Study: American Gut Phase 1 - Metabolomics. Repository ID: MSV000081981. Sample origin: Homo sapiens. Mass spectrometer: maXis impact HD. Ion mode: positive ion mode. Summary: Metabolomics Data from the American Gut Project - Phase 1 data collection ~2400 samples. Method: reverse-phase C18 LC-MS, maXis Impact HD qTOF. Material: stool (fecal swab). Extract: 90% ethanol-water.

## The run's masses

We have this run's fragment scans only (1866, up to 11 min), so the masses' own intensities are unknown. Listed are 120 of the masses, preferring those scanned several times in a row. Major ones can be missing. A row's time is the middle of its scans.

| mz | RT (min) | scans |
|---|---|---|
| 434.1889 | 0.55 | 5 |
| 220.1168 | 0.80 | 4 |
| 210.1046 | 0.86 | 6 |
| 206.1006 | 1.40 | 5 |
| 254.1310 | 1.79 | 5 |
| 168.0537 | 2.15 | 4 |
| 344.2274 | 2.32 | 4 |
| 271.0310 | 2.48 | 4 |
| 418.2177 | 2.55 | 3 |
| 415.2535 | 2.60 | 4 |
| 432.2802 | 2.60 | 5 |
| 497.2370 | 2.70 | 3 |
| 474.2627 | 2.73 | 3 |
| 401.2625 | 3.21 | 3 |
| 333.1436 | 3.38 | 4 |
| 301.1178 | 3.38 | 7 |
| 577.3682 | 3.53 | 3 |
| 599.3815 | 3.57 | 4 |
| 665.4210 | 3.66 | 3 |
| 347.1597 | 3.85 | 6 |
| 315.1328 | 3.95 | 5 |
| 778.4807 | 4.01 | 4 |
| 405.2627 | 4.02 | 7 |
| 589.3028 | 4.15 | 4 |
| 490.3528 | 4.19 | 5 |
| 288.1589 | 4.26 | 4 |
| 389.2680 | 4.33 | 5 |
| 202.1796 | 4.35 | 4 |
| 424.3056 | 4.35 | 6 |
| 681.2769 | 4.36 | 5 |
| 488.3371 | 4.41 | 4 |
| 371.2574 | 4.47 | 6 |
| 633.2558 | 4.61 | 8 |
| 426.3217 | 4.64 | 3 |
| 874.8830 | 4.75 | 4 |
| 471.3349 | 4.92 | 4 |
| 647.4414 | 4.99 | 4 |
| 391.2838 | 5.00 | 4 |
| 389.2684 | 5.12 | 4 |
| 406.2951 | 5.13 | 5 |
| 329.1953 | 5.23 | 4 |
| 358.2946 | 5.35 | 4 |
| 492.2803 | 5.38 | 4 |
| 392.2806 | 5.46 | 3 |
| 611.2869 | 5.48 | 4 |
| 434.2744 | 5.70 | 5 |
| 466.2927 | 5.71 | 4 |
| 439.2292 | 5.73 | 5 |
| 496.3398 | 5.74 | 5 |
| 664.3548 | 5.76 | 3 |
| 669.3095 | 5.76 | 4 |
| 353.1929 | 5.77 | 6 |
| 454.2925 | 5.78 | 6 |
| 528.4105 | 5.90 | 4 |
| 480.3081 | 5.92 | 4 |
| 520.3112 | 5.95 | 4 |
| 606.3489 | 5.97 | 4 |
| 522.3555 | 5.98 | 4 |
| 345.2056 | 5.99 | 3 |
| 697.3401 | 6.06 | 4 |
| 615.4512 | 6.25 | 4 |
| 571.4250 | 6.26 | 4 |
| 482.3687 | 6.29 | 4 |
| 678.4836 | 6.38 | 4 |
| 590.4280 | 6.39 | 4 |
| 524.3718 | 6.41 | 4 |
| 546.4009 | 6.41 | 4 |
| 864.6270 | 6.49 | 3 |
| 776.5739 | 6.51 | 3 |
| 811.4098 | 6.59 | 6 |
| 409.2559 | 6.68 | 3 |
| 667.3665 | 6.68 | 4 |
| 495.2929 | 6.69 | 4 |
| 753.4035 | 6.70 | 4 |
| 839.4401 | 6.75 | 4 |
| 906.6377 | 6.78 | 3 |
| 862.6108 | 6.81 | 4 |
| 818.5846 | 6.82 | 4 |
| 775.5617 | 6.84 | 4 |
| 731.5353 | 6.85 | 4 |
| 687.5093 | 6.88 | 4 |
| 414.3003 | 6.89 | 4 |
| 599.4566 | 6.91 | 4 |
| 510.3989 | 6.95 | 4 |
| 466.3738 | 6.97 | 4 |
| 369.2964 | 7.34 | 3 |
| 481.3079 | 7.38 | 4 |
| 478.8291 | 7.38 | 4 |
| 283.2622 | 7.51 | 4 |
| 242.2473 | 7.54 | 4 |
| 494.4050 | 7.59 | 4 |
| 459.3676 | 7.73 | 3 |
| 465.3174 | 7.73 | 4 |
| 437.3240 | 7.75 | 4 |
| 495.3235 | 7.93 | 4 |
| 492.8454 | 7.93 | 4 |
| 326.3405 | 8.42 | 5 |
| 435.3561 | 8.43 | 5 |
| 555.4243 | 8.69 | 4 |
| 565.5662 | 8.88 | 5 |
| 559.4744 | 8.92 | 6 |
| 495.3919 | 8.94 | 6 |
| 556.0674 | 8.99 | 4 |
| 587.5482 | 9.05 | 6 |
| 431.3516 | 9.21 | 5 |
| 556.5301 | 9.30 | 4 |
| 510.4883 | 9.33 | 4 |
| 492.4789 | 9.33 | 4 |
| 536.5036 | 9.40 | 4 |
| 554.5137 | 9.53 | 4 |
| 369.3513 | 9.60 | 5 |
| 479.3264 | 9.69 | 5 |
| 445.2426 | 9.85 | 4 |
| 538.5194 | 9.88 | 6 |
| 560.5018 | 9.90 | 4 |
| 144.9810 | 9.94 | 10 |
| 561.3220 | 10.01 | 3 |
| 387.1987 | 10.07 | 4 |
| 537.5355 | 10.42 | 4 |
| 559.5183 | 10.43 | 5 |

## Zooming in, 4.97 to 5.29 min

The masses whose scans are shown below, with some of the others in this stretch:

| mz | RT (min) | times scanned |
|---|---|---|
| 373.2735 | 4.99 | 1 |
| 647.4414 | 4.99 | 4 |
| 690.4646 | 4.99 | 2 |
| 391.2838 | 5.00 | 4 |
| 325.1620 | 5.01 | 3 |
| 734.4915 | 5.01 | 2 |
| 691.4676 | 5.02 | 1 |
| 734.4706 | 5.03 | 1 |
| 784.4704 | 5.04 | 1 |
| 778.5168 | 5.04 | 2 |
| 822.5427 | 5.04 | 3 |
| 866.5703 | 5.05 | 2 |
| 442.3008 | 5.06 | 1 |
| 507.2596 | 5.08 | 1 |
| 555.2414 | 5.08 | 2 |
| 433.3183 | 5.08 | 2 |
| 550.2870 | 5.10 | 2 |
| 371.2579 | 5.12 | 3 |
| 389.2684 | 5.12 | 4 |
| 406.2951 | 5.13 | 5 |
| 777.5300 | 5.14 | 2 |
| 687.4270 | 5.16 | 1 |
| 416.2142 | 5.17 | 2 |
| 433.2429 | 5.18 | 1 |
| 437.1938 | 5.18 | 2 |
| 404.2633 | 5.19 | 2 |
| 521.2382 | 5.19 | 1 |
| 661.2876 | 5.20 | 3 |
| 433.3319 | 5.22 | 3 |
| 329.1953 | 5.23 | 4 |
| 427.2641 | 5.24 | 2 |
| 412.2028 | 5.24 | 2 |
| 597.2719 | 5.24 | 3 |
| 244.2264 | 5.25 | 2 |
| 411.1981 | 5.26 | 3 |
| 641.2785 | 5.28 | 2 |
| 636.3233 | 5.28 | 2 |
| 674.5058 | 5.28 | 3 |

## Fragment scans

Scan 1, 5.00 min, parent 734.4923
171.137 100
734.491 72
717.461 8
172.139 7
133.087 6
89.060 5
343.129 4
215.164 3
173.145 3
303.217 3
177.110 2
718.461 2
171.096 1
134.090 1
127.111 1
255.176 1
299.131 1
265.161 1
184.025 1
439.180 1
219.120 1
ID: [M+NH4]+ of C34H68O15, probably CCCCCCCC(=O)OCCOCCOCCOCCOCCOCCOCCOCCOCCOCCOCCOCCOCCO.
Peak assignments: m/z 89.060 C4H9O2+ (*CCOCCO); m/z 171.137 C10H19O2+ (*CCOC(=O)CCCCCCC); m/z 717.461 C34H69O15+ (NH3 lost); m/z 734.491 C34H72NO15+ precursor
Ranked candidates for C34H68O15 [M+NH4]+: 74% CCCCCCCC(=O)OCCOCCOCCOCCOCCOCCOCCOCCOCCOCCOCCOCCOCCO; 4% CCCCC(CC)C(=O)OCCOCCOCCOCCOCCOCCOCCOCCOCCOCCOCCOCCOCCO; 22% other

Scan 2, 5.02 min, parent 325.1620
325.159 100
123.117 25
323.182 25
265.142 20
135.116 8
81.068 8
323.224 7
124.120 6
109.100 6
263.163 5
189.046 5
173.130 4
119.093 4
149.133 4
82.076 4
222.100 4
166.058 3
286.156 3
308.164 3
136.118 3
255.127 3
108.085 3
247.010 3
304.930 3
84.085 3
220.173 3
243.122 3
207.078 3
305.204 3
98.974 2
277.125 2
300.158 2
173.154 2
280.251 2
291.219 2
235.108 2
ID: Small ions: 173.154 C10H21O2+, 149.133 C11H17+, 123.117 C9H15+.

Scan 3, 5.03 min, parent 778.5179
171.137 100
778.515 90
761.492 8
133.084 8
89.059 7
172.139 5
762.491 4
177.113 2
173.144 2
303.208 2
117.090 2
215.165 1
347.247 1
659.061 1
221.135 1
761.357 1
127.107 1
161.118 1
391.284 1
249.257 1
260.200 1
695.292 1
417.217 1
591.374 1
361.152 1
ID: [M+NH4]+ of C36H72O16, probably CCCCCCCC(=O)OCCOCCOCCOCCOCCOCCOCCOCCOCCOCCOCCOCCOCCOCCO. Class: Fatty Acyls.
Peak assignments: m/z 171.137 C10H19O2+ (*CCOC(=O)CCCCCCC); m/z 761.492 C36H73O16+ (NH3 lost); m/z 778.515 C36H76NO16+ precursor
Ranked candidates for C36H72O16 [M+NH4]+: 72% CCCCCCCC(=O)OCCOCCOCCOCCOCCOCCOCCOCCOCCOCCOCCOCCOCCOCCO; 4% CCCCC(CC)C(=O)OCCOCCOCCOCCOCCOCCOCCOCCOCCOCCOCCOCCOCCOCCO; 24% other

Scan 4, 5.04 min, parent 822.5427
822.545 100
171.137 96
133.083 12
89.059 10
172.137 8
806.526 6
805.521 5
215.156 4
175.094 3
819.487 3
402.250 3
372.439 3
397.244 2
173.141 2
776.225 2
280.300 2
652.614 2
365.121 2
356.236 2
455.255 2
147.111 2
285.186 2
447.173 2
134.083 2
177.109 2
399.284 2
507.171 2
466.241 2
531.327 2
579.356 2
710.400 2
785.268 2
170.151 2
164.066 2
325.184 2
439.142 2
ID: [M+NH4]+ of C38H76O17, probably CCCCCCCC(=O)OCCOCCOCCOCCOCCOCCOCCOCCOCCOCCOCCOCCOCCOCCOCCO. Class: Fatty Acyls.
Peak assignments: m/z 89.059 C4H9O2+ (*CCOCCO); m/z 171.137 C10H19O2+ (*CCOC(=O)CCCCCCC); m/z 822.545 C38H80NO17+ precursor
Ranked candidates for C38H76O17 [M+NH4]+: 71% CCCCCCCC(=O)OCCOCCOCCOCCOCCOCCOCCOCCOCCOCCOCCOCCOCCOCCOCCO; 4% CCCCC(CC)C(=O)OCCOCCOCCOCCOCCOCCOCCOCCOCCOCCOCCOCCOCCOCCOCCO; 25% other

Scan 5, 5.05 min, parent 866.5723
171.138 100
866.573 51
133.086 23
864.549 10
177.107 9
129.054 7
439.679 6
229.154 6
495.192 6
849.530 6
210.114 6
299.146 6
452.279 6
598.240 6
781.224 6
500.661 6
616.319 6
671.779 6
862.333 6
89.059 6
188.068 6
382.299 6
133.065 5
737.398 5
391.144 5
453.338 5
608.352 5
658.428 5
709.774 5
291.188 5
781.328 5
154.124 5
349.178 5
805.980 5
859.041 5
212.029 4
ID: Tentatively CCCCCCCC(=O)OCCOCCOCCOCCOCCOCCOCCOCCOCCOCCOCCOCCOCCOCCOCCOCCO (C40H80O18, [M+NH4]+). This scan alone may not settle the call.
Peak assignments: m/z 89.059 C4H9O2+; m/z 129.054 C6H9O3+; m/z 133.065 C9H9O+; m/z 133.086 C6H13O3+; m/z 171.138 C10H19O2+; m/z 349.178 C23H25O3+; m/z 391.144 C13H27O13+; m/z 452.279 C28H38NO4+; m/z 495.192 C17H35O16+; m/z 866.573 C40H84NO18+ precursor
Ranked candidates for C40H80O18 [M+NH4]+: 62% CCCCCCCC(=O)OCCOCCOCCOCCOCCOCCOCCOCCOCCOCCOCCOCCOCCOCCOCCOCCO; 38% other

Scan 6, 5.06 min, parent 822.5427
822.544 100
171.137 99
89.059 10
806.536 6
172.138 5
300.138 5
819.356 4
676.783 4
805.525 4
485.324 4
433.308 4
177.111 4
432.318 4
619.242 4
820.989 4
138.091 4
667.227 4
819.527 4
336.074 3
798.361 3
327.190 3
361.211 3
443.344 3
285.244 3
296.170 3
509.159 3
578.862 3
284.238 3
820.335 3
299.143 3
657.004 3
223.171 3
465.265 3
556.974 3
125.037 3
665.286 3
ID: Tentatively CCCCCCCC(=O)OCCOCCOCCOCCOCCOCCOCCOCCOCCOCCOCCOCCOCCOCCOCCO (C38H76O17, [M+NH4]+). Class: Fatty Acyls. This scan alone may not settle the call.
Peak assignments: m/z 89.059 C4H9O2+; m/z 171.137 C10H19O2+; m/z 300.138 C21H18NO+; m/z 822.544 C38H80NO17+ precursor
Ranked candidates for C38H76O17 [M+NH4]+: 69% CCCCCCCC(=O)OCCOCCOCCOCCOCCOCCOCCOCCOCCOCCOCCOCCOCCOCCOCCO; 3% CCCCC(CC)C(=O)OCCOCCOCCOCCOCCOCCOCCOCCOCCOCCOCCOCCOCCOCCOCCO; 28% other

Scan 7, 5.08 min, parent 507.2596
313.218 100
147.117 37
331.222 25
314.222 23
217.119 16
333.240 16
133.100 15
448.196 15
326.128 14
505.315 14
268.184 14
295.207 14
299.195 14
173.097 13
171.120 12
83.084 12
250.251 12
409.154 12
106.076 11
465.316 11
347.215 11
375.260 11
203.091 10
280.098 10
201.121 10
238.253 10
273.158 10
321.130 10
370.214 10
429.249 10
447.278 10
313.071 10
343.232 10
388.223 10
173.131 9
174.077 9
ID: Small ions: 147.117 C11H15+, 133.100 C10H13+.

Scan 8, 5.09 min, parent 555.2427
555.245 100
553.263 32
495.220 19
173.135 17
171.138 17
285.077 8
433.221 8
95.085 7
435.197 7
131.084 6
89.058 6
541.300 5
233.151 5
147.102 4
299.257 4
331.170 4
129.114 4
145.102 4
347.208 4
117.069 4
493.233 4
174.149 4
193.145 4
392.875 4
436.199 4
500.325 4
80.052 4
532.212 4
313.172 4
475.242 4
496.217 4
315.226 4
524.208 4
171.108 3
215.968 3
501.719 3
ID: Precursor loses C2H4O2 to 495.220. Small ions: 171.138 C10H19O2+, 147.102 C7H15O3+, 145.102 C11H13+, 117.069 C9H9+, 95.085 C7H11+.

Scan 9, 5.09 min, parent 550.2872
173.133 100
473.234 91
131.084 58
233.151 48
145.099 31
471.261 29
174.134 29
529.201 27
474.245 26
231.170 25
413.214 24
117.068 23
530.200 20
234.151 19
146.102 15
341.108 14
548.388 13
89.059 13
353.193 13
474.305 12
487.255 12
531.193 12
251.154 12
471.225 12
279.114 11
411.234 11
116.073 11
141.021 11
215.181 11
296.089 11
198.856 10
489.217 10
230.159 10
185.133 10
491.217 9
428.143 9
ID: Ion formula probably C25H44NO12+. This scan alone may not settle the call.

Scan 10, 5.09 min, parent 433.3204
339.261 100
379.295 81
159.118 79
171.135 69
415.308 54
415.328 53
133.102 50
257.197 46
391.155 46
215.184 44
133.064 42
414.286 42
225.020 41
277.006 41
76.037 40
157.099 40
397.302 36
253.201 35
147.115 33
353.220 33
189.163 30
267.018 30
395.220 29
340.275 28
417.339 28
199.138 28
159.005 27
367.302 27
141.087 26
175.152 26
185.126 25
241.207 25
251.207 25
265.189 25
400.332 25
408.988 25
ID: Precursor loses H2O to 415.308. Small ions: 133.102 C10H13+.

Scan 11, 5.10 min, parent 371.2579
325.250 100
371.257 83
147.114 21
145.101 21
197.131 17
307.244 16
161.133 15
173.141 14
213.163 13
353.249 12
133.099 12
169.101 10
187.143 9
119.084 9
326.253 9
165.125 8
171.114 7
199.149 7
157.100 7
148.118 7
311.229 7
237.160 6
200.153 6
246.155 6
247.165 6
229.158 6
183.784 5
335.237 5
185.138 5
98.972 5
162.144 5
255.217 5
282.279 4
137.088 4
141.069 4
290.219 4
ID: The ion is C24H35O3+. This scan alone may not settle the call.
Peak assignments: m/z 141.069 C11H9+; m/z 145.101 C11H13+; m/z 161.133 C12H17+; m/z 169.101 C13H13+; m/z 197.131 C15H17+; m/z 199.149 C15H19+; m/z 213.163 C16H21+; m/z 229.158 C16H21O+; m/z 325.250 C23H33O+ (CH2O2 lost); m/z 335.237 C24H31O+ (2 H2O lost); m/z 353.249 C24H33O2+ (H2O lost); m/z 371.257 C24H35O3+ precursor

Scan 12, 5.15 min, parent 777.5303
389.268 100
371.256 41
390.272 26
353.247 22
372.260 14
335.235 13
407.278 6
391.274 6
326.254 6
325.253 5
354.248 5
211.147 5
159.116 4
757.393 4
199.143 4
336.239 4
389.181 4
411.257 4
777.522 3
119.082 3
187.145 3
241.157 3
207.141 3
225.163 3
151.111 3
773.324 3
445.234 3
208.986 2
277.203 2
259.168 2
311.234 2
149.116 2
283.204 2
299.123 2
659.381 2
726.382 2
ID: Ion formula probably C48H73O8+.
Peak assignments: m/z 159.116 C12H15+; m/z 211.147 C16H19+; m/z 325.253 C23H33O+; m/z 335.235 C24H31O+; m/z 353.247 C24H33O2+; m/z 371.256 C24H35O3+; m/z 389.268 C24H37O4+; m/z 407.278 C24H39O5+; m/z 777.522 C48H73O8+ precursor

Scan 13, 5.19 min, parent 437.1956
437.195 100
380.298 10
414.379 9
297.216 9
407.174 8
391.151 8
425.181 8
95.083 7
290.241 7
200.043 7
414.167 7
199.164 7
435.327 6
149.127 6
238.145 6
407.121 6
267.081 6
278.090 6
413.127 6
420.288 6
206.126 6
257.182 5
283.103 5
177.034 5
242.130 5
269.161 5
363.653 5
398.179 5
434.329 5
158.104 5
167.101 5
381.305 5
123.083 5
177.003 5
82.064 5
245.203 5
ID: Ion formula probably C24H30NaO6+. This scan alone may not settle the call.

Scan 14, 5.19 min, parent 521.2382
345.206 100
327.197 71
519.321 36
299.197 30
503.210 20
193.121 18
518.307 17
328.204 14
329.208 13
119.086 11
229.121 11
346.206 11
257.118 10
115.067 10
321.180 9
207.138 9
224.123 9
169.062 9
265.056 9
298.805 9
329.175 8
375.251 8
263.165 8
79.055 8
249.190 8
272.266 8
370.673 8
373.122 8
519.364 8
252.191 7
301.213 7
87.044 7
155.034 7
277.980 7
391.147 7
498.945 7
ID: C27H37O10+; most likely C27H36O10 as [M+H]+. No structure assigned.

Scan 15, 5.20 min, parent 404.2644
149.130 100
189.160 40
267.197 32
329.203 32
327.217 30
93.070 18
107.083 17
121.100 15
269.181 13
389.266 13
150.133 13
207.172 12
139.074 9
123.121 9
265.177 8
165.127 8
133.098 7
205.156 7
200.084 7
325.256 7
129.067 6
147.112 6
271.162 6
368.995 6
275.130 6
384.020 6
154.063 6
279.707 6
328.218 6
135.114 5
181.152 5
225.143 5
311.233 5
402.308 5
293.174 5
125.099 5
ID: Ion formula probably C20H38NO7+. This scan alone may not settle the call. Some main peaks are unassigned, so the spectrum may be mixed.

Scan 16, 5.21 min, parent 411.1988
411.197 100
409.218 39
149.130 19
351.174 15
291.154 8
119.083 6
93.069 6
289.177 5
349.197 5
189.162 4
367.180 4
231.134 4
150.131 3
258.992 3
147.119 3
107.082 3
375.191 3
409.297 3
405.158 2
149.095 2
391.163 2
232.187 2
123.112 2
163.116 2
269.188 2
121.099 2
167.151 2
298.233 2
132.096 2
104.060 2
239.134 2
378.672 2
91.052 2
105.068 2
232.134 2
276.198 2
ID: The ion is C19H32NaO8+. This scan alone may not settle the call.

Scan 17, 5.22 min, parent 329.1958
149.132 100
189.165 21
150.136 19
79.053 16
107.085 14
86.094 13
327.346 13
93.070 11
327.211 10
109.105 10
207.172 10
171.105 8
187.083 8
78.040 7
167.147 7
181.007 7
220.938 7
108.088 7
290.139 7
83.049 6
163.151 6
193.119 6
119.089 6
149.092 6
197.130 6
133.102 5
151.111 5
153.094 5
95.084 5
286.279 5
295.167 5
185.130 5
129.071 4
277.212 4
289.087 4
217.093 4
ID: Ion formula probably C17H29O6+.
Peak assignments: m/z 83.049 C5H7O+; m/z 93.070 C7H9+; m/z 107.085 C8H11+; m/z 149.132 C11H17+; m/z 151.111 C10H15O+; m/z 189.165 C14H21+

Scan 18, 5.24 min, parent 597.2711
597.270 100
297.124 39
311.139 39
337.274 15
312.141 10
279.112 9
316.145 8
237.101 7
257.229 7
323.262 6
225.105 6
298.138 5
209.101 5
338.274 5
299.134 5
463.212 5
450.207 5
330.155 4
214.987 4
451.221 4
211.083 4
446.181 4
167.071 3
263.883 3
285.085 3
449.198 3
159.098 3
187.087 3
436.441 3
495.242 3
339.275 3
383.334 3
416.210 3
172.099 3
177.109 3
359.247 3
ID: C34H37N4O6+; most likely C34H36N4O6 as [M+H]+. No structure assigned. Class: Tetrapyrroles and derivatives. This scan alone may not settle the call.
Peak assignments: m/z 187.087 C11H11N2O+; m/z 209.101 C8H17O6+; m/z 211.083 C8H11N4O3+; m/z 237.101 C15H13N2O+; m/z 279.112 C17H15N2O2+; m/z 285.085 C15H13N2O4+; m/z 297.124 C17H17N2O3+; m/z 298.138 C13H20N3O5+; m/z 299.134 C12H19N4O5+; m/z 311.139 C18H19N2O3+; m/z 359.247 C25H31N2+; m/z 416.210 C29H26N3+; m/z 450.207 C30H28NO3+; m/z 451.221 C26H31N2O5+; m/z 597.270 C34H37N4O6+ precursor

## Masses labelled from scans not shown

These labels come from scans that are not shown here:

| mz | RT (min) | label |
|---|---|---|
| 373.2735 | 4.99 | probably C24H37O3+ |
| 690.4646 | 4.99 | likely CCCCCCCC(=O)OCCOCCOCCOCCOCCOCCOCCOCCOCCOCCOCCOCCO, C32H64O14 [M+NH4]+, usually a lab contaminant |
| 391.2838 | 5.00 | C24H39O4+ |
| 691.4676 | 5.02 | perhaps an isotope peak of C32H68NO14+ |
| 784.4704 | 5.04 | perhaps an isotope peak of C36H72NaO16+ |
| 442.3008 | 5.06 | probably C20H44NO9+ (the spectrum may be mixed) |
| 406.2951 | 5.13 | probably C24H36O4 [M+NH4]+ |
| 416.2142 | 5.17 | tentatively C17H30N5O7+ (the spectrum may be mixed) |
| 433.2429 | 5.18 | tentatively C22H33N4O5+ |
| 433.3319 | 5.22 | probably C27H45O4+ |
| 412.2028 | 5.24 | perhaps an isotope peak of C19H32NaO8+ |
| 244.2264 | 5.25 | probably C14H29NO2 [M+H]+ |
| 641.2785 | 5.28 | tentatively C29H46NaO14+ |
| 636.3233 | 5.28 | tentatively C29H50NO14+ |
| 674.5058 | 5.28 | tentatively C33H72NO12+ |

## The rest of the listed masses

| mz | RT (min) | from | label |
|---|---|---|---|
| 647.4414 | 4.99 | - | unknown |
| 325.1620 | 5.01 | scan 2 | unknown |
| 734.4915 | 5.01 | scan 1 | likely CCCCCCCC(=O)OCCOCCOCCOCCOCCOCCOCCOCCOCCOCCOCCOCCOCCO, C34H68O15 [M+NH4]+, usually a lab contaminant |
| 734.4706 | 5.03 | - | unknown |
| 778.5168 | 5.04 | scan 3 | likely CCCCCCCC(=O)OCCOCCOCCOCCOCCOCCOCCOCCOCCOCCOCCOCCOCCOCCO, C36H72O16 [M+NH4]+, usually a lab contaminant |
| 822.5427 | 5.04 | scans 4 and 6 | likely CCCCCCCC(=O)OCCOCCOCCOCCOCCOCCOCCOCCOCCOCCOCCOCCOCCOCCOCCO, C38H76O17 [M+NH4]+, usually a lab contaminant |
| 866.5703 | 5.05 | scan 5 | tentatively CCCCCCCC(=O)OCCOCCOCCOCCOCCOCCOCCOCCOCCOCCOCCOCCOCCOCCOCCOCCO, C40H80O18 [M+NH4]+, usually a lab contaminant |
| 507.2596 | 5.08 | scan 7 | unknown |
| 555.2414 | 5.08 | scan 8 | unknown |
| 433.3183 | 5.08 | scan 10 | unknown |
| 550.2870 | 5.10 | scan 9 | tentatively C25H44NO12+ |
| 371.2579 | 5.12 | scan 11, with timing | probably [M+H-H2O]+ of the molecule that gives 406.2951 (C24H36O4) |
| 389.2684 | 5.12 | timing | probably [M+H]+ of the molecule that gives 406.2951 (C24H36O4) |
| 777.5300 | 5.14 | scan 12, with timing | probably [2M+H]+ of the molecule that gives 406.2951 (C24H36O4) |
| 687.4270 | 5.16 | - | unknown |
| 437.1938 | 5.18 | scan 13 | tentatively C24H30NaO6+ |
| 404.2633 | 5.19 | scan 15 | tentatively C20H38NO7+ (the spectrum may be mixed) |
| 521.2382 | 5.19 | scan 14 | probably C27H36O10 [M+H]+ |
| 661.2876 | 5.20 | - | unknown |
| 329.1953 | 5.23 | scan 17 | tentatively C17H29O6+ |
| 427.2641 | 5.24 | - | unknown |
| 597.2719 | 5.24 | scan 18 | probably C34H36N4O6 [M+H]+ |
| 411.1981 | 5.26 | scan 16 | probably C19H32NaO8+ |

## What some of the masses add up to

- At 5.13 min, 4 masses probably come from one molecule, C24H36O4: 406.2951 [M+NH4]+, 389.2684 [M+H]+, 371.2579 [M+H-H2O]+ and 777.5300 [2M+H]+.